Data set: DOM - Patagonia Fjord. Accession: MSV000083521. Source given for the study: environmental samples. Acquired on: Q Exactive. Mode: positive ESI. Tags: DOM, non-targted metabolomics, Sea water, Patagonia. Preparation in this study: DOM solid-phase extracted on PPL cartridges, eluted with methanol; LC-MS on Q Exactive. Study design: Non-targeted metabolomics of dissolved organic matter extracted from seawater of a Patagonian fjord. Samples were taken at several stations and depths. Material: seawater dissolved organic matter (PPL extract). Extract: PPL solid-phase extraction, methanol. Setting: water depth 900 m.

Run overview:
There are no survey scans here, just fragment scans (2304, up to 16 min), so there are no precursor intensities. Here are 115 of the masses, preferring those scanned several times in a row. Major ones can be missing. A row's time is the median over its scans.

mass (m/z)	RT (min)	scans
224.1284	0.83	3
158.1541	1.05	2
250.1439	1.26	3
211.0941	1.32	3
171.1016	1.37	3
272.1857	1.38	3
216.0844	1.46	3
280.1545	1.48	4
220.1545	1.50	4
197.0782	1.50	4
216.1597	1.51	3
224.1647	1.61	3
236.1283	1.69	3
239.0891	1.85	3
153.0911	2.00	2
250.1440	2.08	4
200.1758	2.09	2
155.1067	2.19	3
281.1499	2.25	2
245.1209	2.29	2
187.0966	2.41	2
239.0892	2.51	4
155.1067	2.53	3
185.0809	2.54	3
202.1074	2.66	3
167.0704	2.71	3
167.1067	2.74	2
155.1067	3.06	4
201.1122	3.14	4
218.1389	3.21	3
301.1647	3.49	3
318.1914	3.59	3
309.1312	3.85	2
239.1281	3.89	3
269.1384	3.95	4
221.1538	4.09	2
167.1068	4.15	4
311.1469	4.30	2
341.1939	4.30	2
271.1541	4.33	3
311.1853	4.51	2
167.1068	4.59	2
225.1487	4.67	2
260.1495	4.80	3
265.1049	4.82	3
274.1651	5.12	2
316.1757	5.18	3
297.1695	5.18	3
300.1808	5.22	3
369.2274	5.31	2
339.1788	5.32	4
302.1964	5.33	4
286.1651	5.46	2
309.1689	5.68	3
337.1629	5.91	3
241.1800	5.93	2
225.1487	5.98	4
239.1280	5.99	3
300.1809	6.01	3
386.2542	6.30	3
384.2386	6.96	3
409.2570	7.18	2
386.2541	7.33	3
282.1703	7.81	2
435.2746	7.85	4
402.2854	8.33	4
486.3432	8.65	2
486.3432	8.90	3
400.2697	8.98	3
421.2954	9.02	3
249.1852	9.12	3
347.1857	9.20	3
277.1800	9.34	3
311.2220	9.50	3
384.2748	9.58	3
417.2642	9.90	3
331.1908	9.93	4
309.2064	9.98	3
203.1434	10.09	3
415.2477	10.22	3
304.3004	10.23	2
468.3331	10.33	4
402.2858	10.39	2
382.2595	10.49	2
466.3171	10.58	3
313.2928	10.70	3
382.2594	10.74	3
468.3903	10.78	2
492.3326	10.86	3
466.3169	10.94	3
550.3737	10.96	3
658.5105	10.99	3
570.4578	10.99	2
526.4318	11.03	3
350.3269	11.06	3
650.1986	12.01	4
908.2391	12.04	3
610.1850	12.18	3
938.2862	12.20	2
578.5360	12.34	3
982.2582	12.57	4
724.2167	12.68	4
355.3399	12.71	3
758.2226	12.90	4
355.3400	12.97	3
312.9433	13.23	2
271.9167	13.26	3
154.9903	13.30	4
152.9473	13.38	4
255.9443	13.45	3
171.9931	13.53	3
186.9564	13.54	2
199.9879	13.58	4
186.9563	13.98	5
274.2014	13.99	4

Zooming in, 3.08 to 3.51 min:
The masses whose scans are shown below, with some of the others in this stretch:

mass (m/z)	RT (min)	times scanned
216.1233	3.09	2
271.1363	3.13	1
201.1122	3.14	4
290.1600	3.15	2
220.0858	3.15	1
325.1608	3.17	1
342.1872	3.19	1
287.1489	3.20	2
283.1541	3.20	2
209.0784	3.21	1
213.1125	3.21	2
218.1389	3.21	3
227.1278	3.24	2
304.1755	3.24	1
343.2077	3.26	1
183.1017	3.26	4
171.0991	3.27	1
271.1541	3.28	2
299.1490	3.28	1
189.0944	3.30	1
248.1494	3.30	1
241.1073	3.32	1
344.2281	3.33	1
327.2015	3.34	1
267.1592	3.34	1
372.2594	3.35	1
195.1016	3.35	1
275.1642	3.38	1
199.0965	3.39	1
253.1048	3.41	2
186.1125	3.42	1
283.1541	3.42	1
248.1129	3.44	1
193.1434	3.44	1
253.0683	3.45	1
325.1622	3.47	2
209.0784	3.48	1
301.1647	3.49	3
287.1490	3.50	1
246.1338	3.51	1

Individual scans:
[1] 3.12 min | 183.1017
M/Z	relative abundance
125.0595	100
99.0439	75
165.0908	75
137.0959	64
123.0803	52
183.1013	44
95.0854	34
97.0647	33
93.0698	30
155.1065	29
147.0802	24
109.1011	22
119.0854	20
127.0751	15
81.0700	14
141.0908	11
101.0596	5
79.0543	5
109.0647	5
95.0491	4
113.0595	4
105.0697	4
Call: Ion formula C10H15O3+; adduct and structure open.
Assigned peaks: m/z 79.0543 C6H7+; m/z 81.0700 C6H9+; m/z 93.0698 C7H9+; m/z 95.0491 C6H7O+; m/z 95.0854 C7H11+; m/z 97.0647 C6H9O+; m/z 99.0439 C5H7O2+; m/z 101.0596 C5H9O2+; m/z 109.0647 C7H9O+; m/z 109.1011 C8H13+; m/z 113.0595 C6H9O2+; m/z 119.0854 C9H11+; m/z 125.0595 C7H9O2+; m/z 127.0751 C7H11O2+; m/z 137.0959 C9H13O+; m/z 141.0908 C8H13O2+; m/z 147.0802 C10H11O+; m/z 155.1065 C9H15O2+; m/z 165.0908 C10H13O2+; m/z 183.1013 C10H15O3+ (precursor)

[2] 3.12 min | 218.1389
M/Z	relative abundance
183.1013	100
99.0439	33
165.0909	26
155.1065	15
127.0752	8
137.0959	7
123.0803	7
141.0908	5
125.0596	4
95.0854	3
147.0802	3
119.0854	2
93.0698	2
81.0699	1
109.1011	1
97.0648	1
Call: Ion formula C10H20NO4+; adduct and structure open.
Assigned peaks: m/z 99.0439 C5H7O2+; m/z 125.0596 C7H9O2+; m/z 127.0752 C7H11O2+; m/z 137.0959 C9H13O+; m/z 141.0908 C8H13O2+; m/z 155.1065 C9H15O2+; m/z 165.0909 C10H13O2+; m/z 183.1013 C10H15O3+

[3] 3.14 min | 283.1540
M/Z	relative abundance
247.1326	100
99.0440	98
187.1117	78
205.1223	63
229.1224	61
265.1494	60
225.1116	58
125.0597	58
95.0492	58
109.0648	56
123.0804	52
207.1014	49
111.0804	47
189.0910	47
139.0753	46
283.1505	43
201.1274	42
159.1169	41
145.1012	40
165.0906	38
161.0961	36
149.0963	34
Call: Ion C15H23O5+, likely [M+H]+ of C15H22O5; structure open.
Possible structures for C15H22O5 [M+H]+ (probability): artemisinin, CC1CCC2C(C)C(=O)OC3OC4(C)CCC1C32OO4: 13%; CC1COC2OC3(C)CCC4C(C)C(=O)CC1C24OO3: 7%; CCC1C(=O)OC2OC3(C)CCC4CCCC1C42OO3: 5%; CC1CCC2CC(=O)OC3(C)OC4(C)CCC1C23OO4: 4%; CC12CC3OC4CCC(=O)OC4CC3OC1CCCO2: 4%; not listed: 67%
Assigned peaks: m/z 95.0492 C6H7O+; m/z 99.0440 C5H7O2+; m/z 109.0648 C7H9O+; m/z 111.0804 C7H11O+; m/z 125.0597 C7H9O2+; m/z 139.0753 C8H11O2+; m/z 159.1169 C12H15+; m/z 161.0961 C11H13O+; m/z 165.0906 C10H13O2+; m/z 187.1117 C13H15O+; m/z 189.0910 C12H13O2+; m/z 201.1274 C14H17O+; m/z 205.1223 C13H17O2+; m/z 207.1014 C12H15O3+; m/z 225.1116 C12H17O4+; m/z 229.1224 C15H17O2+; m/z 247.1326 C15H19O3+

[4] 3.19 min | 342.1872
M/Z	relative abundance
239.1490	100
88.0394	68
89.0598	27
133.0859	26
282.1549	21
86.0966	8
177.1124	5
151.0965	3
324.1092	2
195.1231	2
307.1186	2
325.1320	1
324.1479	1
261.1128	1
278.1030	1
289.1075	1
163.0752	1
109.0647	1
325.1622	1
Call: Tentative composition C12H28N3O8+.
Assigned peaks: m/z 86.0966 C5H12N+; m/z 88.0394 C3H6NO2+; m/z 89.0598 C4H9O2+; m/z 177.1124 C8H17O4+; m/z 239.1490 C10H23O6+; m/z 282.1549 C11H24NO7+

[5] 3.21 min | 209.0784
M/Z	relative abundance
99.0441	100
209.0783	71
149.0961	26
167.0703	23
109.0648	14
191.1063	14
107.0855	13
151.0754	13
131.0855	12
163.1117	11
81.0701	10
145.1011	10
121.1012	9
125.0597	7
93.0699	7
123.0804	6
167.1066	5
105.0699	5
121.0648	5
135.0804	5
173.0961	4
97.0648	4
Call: Tentative composition C9H14NaO4+. This scan alone may not settle the call.
Assigned peaks: m/z 81.0701 C6H9+; m/z 93.0699 C7H9+; m/z 97.0648 C6H9O+; m/z 99.0441 C5H7O2+; m/z 105.0699 C8H9+; m/z 107.0855 C8H11+; m/z 109.0648 C7H9O+; m/z 125.0597 C7H9O2+; m/z 151.0754 C9H11O2+; m/z 167.0703 C9H11O3+; m/z 209.0783 C9H14NaO4+ (precursor)

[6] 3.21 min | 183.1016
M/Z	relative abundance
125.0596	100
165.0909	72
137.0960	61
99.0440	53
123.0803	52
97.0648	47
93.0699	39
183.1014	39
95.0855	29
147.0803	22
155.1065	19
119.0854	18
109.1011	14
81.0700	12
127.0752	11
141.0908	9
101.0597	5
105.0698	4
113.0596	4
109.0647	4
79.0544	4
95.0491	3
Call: Ion formula C10H15O3+; adduct and structure open.
Assigned peaks: m/z 81.0700 C6H9+; m/z 93.0699 C7H9+; m/z 95.0855 C7H11+; m/z 97.0648 C6H9O+; m/z 99.0440 C5H7O2+; m/z 101.0597 C5H9O2+; m/z 105.0698 C8H9+; m/z 109.1011 C8H13+; m/z 119.0854 C9H11+; m/z 125.0596 C7H9O2+; m/z 127.0752 C7H11O2+; m/z 137.0960 C9H13O+; m/z 141.0908 C8H13O2+; m/z 147.0803 C10H11O+; m/z 155.1065 C9H15O2+; m/z 165.0909 C10H13O2+; m/z 183.1014 C10H15O3+ (precursor)

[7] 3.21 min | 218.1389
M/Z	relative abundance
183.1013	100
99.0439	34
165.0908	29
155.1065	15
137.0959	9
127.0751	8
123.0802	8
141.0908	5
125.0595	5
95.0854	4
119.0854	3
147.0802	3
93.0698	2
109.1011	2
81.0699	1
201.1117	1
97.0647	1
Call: Ion C10H20NO4+, likely [M+NH4]+ of C10H16O4; structure open.
Possible structures for C10H16O4 [M+NH4]+ (probability): 6,9-dioxo-decanoic acid, CC(=O)CCC(=O)CCCCC(=O)O: 22%; not listed: 78%
Assigned peaks: m/z 99.0439 C5H7O2+; m/z 125.0595 C7H9O2+; m/z 127.0751 C7H11O2+; m/z 137.0959 C9H13O+; m/z 141.0908 C8H13O2+; m/z 155.1065 C9H15O2+; m/z 165.0908 C10H13O2+; m/z 183.1013 C10H15O3+

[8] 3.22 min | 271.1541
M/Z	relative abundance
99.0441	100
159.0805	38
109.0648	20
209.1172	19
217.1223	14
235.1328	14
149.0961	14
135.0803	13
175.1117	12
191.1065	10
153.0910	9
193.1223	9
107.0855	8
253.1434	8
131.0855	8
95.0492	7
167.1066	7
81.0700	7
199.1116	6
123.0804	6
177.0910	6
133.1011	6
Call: Ion formula C14H23O5+; adduct and structure open.
Assigned peaks: m/z 81.0700 C6H9+; m/z 95.0492 C6H7O+; m/z 99.0441 C5H7O2+; m/z 107.0855 C8H11+; m/z 109.0648 C7H9O+; m/z 131.0855 C10H11+; m/z 153.0910 C9H13O2+; m/z 159.0805 C11H11O+; m/z 167.1066 C10H15O2+; m/z 175.1117 C12H15O+; m/z 177.0910 C11H13O2+; m/z 191.1065 C12H15O2+; m/z 193.1223 C12H17O2+; m/z 199.1116 C14H15O+; m/z 209.1172 C12H17O3+; m/z 217.1223 C14H17O2+; m/z 235.1328 C14H19O3+; m/z 253.1434 C14H21O4+

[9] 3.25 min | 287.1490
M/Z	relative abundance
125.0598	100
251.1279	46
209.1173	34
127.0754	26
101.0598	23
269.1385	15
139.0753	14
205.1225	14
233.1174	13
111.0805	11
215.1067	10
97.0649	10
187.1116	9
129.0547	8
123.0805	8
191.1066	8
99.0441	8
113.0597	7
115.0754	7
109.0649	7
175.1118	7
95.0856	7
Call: Ion formula C14H23O6+; adduct and structure open.
Assigned peaks: m/z 95.0856 C7H11+; m/z 97.0649 C6H9O+; m/z 99.0441 C5H7O2+; m/z 101.0598 C5H9O2+; m/z 109.0649 C7H9O+; m/z 111.0805 C7H11O+; m/z 113.0597 C6H9O2+; m/z 115.0754 C6H11O2+; m/z 125.0598 C7H9O2+; m/z 127.0754 C7H11O2+; m/z 129.0547 C6H9O3+; m/z 139.0753 C8H11O2+; m/z 175.1118 C12H15O+; m/z 187.1116 C13H15O+; m/z 191.1066 C12H15O2+; m/z 205.1225 C13H17O2+; m/z 209.1173 C12H17O3+; m/z 215.1067 C14H15O2+; m/z 233.1174 C14H17O3+; m/z 251.1279 C14H19O4+; m/z 269.1385 C14H21O5+

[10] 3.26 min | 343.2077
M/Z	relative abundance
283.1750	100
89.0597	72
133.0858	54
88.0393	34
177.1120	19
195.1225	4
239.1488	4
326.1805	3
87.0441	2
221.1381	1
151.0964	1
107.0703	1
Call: [M+NH4]+ of C13H27NO8; best candidate, uncertain: NC(=O)OCCOCCOCCOCCOCCOCCO.
Possible structures for C13H27NO8 [M+NH4]+ (probability): NC(=O)OCCOCCOCCOCCOCCOCCO: 62%; not listed: 38%
Assigned peaks: m/z 88.0393 C3H6NO2+; m/z 89.0597 C4H9O2+; m/z 177.1120 C8H17O4+; m/z 195.1225 C8H19O5+; m/z 283.1750 C12H27O7+

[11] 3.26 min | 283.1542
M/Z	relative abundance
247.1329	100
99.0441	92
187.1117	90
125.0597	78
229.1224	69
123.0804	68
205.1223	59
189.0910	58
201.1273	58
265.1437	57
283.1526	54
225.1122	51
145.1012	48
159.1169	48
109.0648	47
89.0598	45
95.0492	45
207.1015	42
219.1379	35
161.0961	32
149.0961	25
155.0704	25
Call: Ion formula C15H23O5+; adduct and structure open.
Assigned peaks: m/z 89.0598 C4H9O2+; m/z 95.0492 C6H7O+; m/z 99.0441 C5H7O2+; m/z 109.0648 C7H9O+; m/z 125.0597 C7H9O2+; m/z 155.0704 C8H11O3+; m/z 159.1169 C12H15+; m/z 161.0961 C11H13O+; m/z 187.1117 C13H15O+; m/z 189.0910 C12H13O2+; m/z 201.1273 C14H17O+; m/z 205.1223 C13H17O2+; m/z 207.1015 C12H15O3+; m/z 219.1379 C14H19O2+; m/z 225.1122 C12H17O4+; m/z 229.1224 C15H17O2+; m/z 247.1329 C15H19O3+; m/z 265.1437 C15H21O4+; m/z 283.1526 C15H23O5+ (precursor)

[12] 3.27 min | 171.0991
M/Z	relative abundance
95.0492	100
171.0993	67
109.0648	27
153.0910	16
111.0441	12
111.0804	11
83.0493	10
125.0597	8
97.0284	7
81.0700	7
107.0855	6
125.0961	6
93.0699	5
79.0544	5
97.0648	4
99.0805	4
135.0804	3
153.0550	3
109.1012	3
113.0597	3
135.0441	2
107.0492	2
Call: Tentative composition C7H16NaO3+. This ion alone may not settle the call.

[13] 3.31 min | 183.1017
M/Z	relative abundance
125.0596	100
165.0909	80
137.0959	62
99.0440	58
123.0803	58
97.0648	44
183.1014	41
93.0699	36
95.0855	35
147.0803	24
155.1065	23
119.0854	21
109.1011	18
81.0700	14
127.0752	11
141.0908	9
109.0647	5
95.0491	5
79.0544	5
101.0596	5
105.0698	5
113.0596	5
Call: Ion formula C10H15O3+; adduct and structure open.
Assigned peaks: m/z 79.0544 C6H7+; m/z 81.0700 C6H9+; m/z 93.0699 C7H9+; m/z 95.0491 C6H7O+; m/z 95.0855 C7H11+; m/z 97.0648 C6H9O+; m/z 99.0440 C5H7O2+; m/z 101.0596 C5H9O2+; m/z 105.0698 C8H9+; m/z 109.0647 C7H9O+; m/z 109.1011 C8H13+; m/z 113.0596 C6H9O2+; m/z 119.0854 C9H11+; m/z 125.0596 C7H9O2+; m/z 127.0752 C7H11O2+; m/z 137.0959 C9H13O+; m/z 141.0908 C8H13O2+; m/z 147.0803 C10H11O+; m/z 155.1065 C9H15O2+; m/z 165.0909 C10H13O2+; m/z 183.1014 C10H15O3+ (precursor)

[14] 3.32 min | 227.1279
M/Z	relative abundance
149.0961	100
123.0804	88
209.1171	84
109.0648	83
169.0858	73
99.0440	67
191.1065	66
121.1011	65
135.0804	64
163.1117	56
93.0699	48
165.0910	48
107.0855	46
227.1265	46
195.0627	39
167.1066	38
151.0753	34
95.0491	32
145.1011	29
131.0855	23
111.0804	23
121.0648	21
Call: Ion formula C12H19O4+; adduct and structure open.
Assigned peaks: m/z 93.0699 C7H9+; m/z 95.0491 C6H7O+; m/z 99.0440 C5H7O2+; m/z 107.0855 C8H11+; m/z 109.0648 C7H9O+; m/z 111.0804 C7H11O+; m/z 131.0855 C10H11+; m/z 151.0753 C9H11O2+; m/z 163.1117 C11H15O+; m/z 165.0910 C10H13O2+; m/z 167.1066 C10H15O2+; m/z 169.0858 C9H13O3+; m/z 191.1065 C12H15O2+; m/z 209.1171 C12H17O3+; m/z 227.1265 C12H19O4+ (precursor)

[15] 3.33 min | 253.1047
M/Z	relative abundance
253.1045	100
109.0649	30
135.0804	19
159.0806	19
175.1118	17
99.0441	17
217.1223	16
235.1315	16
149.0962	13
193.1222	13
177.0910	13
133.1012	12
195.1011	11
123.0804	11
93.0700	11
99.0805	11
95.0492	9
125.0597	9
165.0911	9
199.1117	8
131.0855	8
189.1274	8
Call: Tentative composition C11H18NaO5+.
Assigned peaks: m/z 93.0700 C7H9+; m/z 95.0492 C6H7O+; m/z 99.0441 C5H7O2+; m/z 99.0805 C6H11O+; m/z 109.0649 C7H9O+; m/z 125.0597 C7H9O2+; m/z 131.0855 C10H11+; m/z 159.0806 C11H11O+; m/z 165.0911 C10H13O2+; m/z 177.0910 C11H13O2+; m/z 195.1011 C11H15O3+; m/z 253.1045 C11H18NaO5+ (precursor)

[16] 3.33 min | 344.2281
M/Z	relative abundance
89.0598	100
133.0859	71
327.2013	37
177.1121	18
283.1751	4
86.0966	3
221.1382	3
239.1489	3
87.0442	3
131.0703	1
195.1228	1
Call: heptaethylene glycol, OCCOCCOCCOCCOCCOCCOCCO; C14H30O8, [M+NH4]+. No standard was run. Likely class: Organooxygen compounds.
Possible structures for C14H30O8 [M+NH4]+ (probability): heptaethylene glycol, OCCOCCOCCOCCOCCOCCOCCO: 96%; not listed: 4%
Assigned peaks: m/z 89.0598 C4H9O2+ (*CCOCCO); m/z 177.1121 C8H17O4+ (*CCOCCOCCOCCO); m/z 327.2013 C14H31O8+

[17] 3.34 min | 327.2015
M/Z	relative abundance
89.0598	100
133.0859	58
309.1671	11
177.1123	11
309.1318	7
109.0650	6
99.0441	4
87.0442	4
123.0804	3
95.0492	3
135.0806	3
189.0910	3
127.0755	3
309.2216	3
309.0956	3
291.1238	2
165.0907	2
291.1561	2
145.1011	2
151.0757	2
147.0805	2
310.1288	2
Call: Comes out with scan 16, and together they fit one molecule, C14H30O8, as [M+NH4]+ there and [M+H]+ here. [M+H]+ of C14H30O8; a weak lead is heptaethylene glycol, OCCOCCOCCOCCOCCOCCOCCO or something close to it.
Possible structures for C14H30O8 [M+H]+ (probability): heptaethylene glycol, OCCOCCOCCOCCOCCOCCOCCO: 13%; not listed: 87%
Assigned peaks: m/z 89.0598 C4H9O2+; m/z 99.0441 C5H7O2+; m/z 109.0650 C7H9O+; m/z 177.1123 C8H17O4+

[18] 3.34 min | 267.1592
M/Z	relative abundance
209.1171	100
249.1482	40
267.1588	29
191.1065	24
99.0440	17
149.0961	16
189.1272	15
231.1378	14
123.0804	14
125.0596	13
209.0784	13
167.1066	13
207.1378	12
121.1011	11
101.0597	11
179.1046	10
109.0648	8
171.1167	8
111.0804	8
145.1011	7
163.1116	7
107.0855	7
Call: Ion formula C15H23O4+; adduct and structure open.
Assigned peaks: m/z 99.0440 C5H7O2+; m/z 101.0597 C5H9O2+; m/z 107.0855 C8H11+; m/z 109.0648 C7H9O+; m/z 111.0804 C7H11O+; m/z 125.0596 C7H9O2+; m/z 163.1116 C11H15O+; m/z 167.1066 C10H15O2+; m/z 171.1167 C13H15+; m/z 189.1272 C13H17O+; m/z 191.1065 C12H15O2+; m/z 207.1378 C13H19O2+; m/z 209.1171 C12H17O3+; m/z 231.1378 C15H19O2+; m/z 249.1482 C15H21O3+; m/z 267.1588 C15H23O4+ (precursor)

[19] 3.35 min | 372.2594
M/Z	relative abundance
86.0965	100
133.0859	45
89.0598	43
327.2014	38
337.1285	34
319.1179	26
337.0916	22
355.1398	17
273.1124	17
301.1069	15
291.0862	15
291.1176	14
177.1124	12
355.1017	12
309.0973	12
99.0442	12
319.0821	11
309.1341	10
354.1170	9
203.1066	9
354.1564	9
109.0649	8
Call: Ion formula C16H38NO8+; adduct and structure open. This scan alone may not settle the call.
Assigned peaks: m/z 89.0598 C4H9O2+; m/z 99.0442 C5H7O2+; m/z 109.0649 C7H9O+; m/z 177.1124 C8H17O4+; m/z 203.1066 C13H15O2+; m/z 327.2014 C14H31O8+

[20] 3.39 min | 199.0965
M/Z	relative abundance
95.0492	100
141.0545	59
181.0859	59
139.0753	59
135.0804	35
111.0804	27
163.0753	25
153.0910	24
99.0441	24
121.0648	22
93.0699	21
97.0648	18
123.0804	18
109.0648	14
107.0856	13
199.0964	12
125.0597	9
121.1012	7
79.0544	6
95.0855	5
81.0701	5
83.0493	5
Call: Ion C10H15O4+, likely [M+H]+ of C10H14O4; structure open.
Assigned peaks: m/z 79.0544 C6H7+; m/z 81.0701 C6H9+; m/z 83.0493 C5H7O+; m/z 93.0699 C7H9+; m/z 95.0492 C6H7O+; m/z 95.0855 C7H11+; m/z 97.0648 C6H9O+; m/z 99.0441 C5H7O2+; m/z 107.0856 C8H11+; m/z 109.0648 C7H9O+; m/z 111.0804 C7H11O+; m/z 125.0597 C7H9O2+; m/z 139.0753 C8H11O2+; m/z 141.0545 C7H9O3+; m/z 153.0910 C9H13O2+; m/z 163.0753 C10H11O2+; m/z 181.0859 C10H13O3+; m/z 199.0964 C10H15O4+ (precursor)

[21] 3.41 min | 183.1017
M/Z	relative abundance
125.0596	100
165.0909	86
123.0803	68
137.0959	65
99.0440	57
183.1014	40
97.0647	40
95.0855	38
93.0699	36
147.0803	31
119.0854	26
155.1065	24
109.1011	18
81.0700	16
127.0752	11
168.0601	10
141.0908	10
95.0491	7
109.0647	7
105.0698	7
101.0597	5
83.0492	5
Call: Ion formula C10H15O3+; adduct and structure open.
Assigned peaks: m/z 81.0700 C6H9+; m/z 83.0492 C5H7O+; m/z 93.0699 C7H9+; m/z 95.0491 C6H7O+; m/z 95.0855 C7H11+; m/z 97.0647 C6H9O+; m/z 99.0440 C5H7O2+; m/z 101.0597 C5H9O2+; m/z 105.0698 C8H9+; m/z 109.0647 C7H9O+; m/z 109.1011 C8H13+; m/z 119.0854 C9H11+; m/z 125.0596 C7H9O2+; m/z 127.0752 C7H11O2+; m/z 137.0959 C9H13O+; m/z 141.0908 C8H13O2+; m/z 147.0803 C10H11O+; m/z 155.1065 C9H15O2+; m/z 165.0909 C10H13O2+; m/z 183.1014 C10H15O3+ (precursor)

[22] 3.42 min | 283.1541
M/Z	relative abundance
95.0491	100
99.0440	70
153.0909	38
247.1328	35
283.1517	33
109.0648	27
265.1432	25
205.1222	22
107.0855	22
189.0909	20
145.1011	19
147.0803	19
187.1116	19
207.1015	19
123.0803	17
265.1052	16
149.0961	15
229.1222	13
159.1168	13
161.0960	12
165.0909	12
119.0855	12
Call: Ion formula C15H23O5+; adduct and structure open.
Assigned peaks: m/z 95.0491 C6H7O+; m/z 99.0440 C5H7O2+; m/z 107.0855 C8H11+; m/z 109.0648 C7H9O+; m/z 119.0855 C9H11+; m/z 147.0803 C10H11O+; m/z 153.0909 C9H13O2+; m/z 159.1168 C12H15+; m/z 161.0960 C11H13O+; m/z 165.0909 C10H13O2+; m/z 187.1116 C13H15O+; m/z 189.0909 C12H13O2+; m/z 205.1222 C13H17O2+; m/z 207.1015 C12H15O3+; m/z 229.1222 C15H17O2+; m/z 247.1328 C15H19O3+; m/z 265.1432 C15H21O4+; m/z 283.1517 C15H23O5+ (precursor)

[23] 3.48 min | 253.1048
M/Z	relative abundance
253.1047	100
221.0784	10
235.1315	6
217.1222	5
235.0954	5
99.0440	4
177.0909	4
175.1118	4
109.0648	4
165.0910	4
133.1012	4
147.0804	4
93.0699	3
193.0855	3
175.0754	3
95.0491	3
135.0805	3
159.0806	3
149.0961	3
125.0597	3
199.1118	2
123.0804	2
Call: Mass differences fit CH4O to 221.0784. Low-mass fragments fit 125.0597 C7H9O2+, 109.0648 C7H9O+, 99.0440 C5H7O2+, 95.0491 C6H7O+, 93.0699 C7H9+. No confident formula. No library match.

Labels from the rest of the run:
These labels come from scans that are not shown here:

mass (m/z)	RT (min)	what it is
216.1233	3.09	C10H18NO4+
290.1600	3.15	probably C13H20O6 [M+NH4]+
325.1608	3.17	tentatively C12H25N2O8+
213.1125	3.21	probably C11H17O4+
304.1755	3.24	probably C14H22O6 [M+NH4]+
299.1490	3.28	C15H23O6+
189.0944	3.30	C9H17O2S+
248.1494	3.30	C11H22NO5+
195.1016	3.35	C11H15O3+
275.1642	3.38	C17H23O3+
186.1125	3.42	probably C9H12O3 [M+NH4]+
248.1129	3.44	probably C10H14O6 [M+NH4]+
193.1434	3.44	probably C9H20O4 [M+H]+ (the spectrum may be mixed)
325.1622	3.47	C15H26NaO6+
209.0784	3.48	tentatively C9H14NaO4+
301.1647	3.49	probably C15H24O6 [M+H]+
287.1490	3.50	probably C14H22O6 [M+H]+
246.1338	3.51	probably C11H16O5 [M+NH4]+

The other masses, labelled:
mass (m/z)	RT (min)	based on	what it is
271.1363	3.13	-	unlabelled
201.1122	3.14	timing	probably [M+H]+ of the molecule that gives 218.1389 (C10H16O4)
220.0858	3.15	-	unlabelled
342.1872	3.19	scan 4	tentatively C12H28N3O8+
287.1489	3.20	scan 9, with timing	probably [M+H]+ of the molecule that gives 304.1755 (C14H22O6)
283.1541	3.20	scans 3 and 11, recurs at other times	probably C15H22O5 [M+H]+ (perhaps background, or a peak's tail)
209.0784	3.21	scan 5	tentatively C9H14NaO4+
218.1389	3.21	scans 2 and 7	probably C10H16O4 [M+NH4]+
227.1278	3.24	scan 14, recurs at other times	C12H19O4+ (perhaps background, or a peak's tail)
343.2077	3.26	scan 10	tentatively NC(=O)OCCOCCOCCOCCOCCOCCO, C13H27NO8 [M+NH4]+, usually a lab contaminant
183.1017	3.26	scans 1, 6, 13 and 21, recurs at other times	C10H15O3+ (perhaps background, or a peak's tail)
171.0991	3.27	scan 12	tentatively C7H16NaO3+
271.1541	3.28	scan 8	C14H23O5+
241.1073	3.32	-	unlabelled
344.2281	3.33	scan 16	heptaethylene glycol, C14H30O8 [M+NH4]+, usually a lab contaminant
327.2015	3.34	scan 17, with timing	probably [M+H]+ of the molecule that gives 344.2281 (heptaethylene glycol), usually a lab contaminant
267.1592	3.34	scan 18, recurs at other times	C15H23O4+ (perhaps background, or a peak's tail)
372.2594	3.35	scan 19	probably C16H38NO8+
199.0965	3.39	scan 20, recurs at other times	probably C10H14O4 [M+H]+ (perhaps background, or a peak's tail)
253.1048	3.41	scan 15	tentatively C11H18NaO5+
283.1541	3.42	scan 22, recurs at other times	C15H23O5+ (perhaps background, or a peak's tail)
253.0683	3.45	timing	probably [M+Na]+ of the molecule that gives 248.1129 (C10H14O6)

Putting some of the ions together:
- At 3.21 min, 2 masses probably come from one molecule, C10H16O4: 218.1389 [M+NH4]+ and 201.1122 [M+H]+.
- At 3.24 min, 2 masses probably come from one molecule, C14H22O6: 304.1755 [M+NH4]+ and 287.1489 [M+H]+.
- At 3.33 min, 2 masses probably come from one molecule, heptaethylene glycol (C14H30O8), usually a lab contaminant: 344.2281 [M+NH4]+ and 327.2015 [M+H]+.
- At 3.44 min, 2 masses probably come from one molecule, C10H14O6: 248.1129 [M+NH4]+ and 253.0683 [M+Na]+.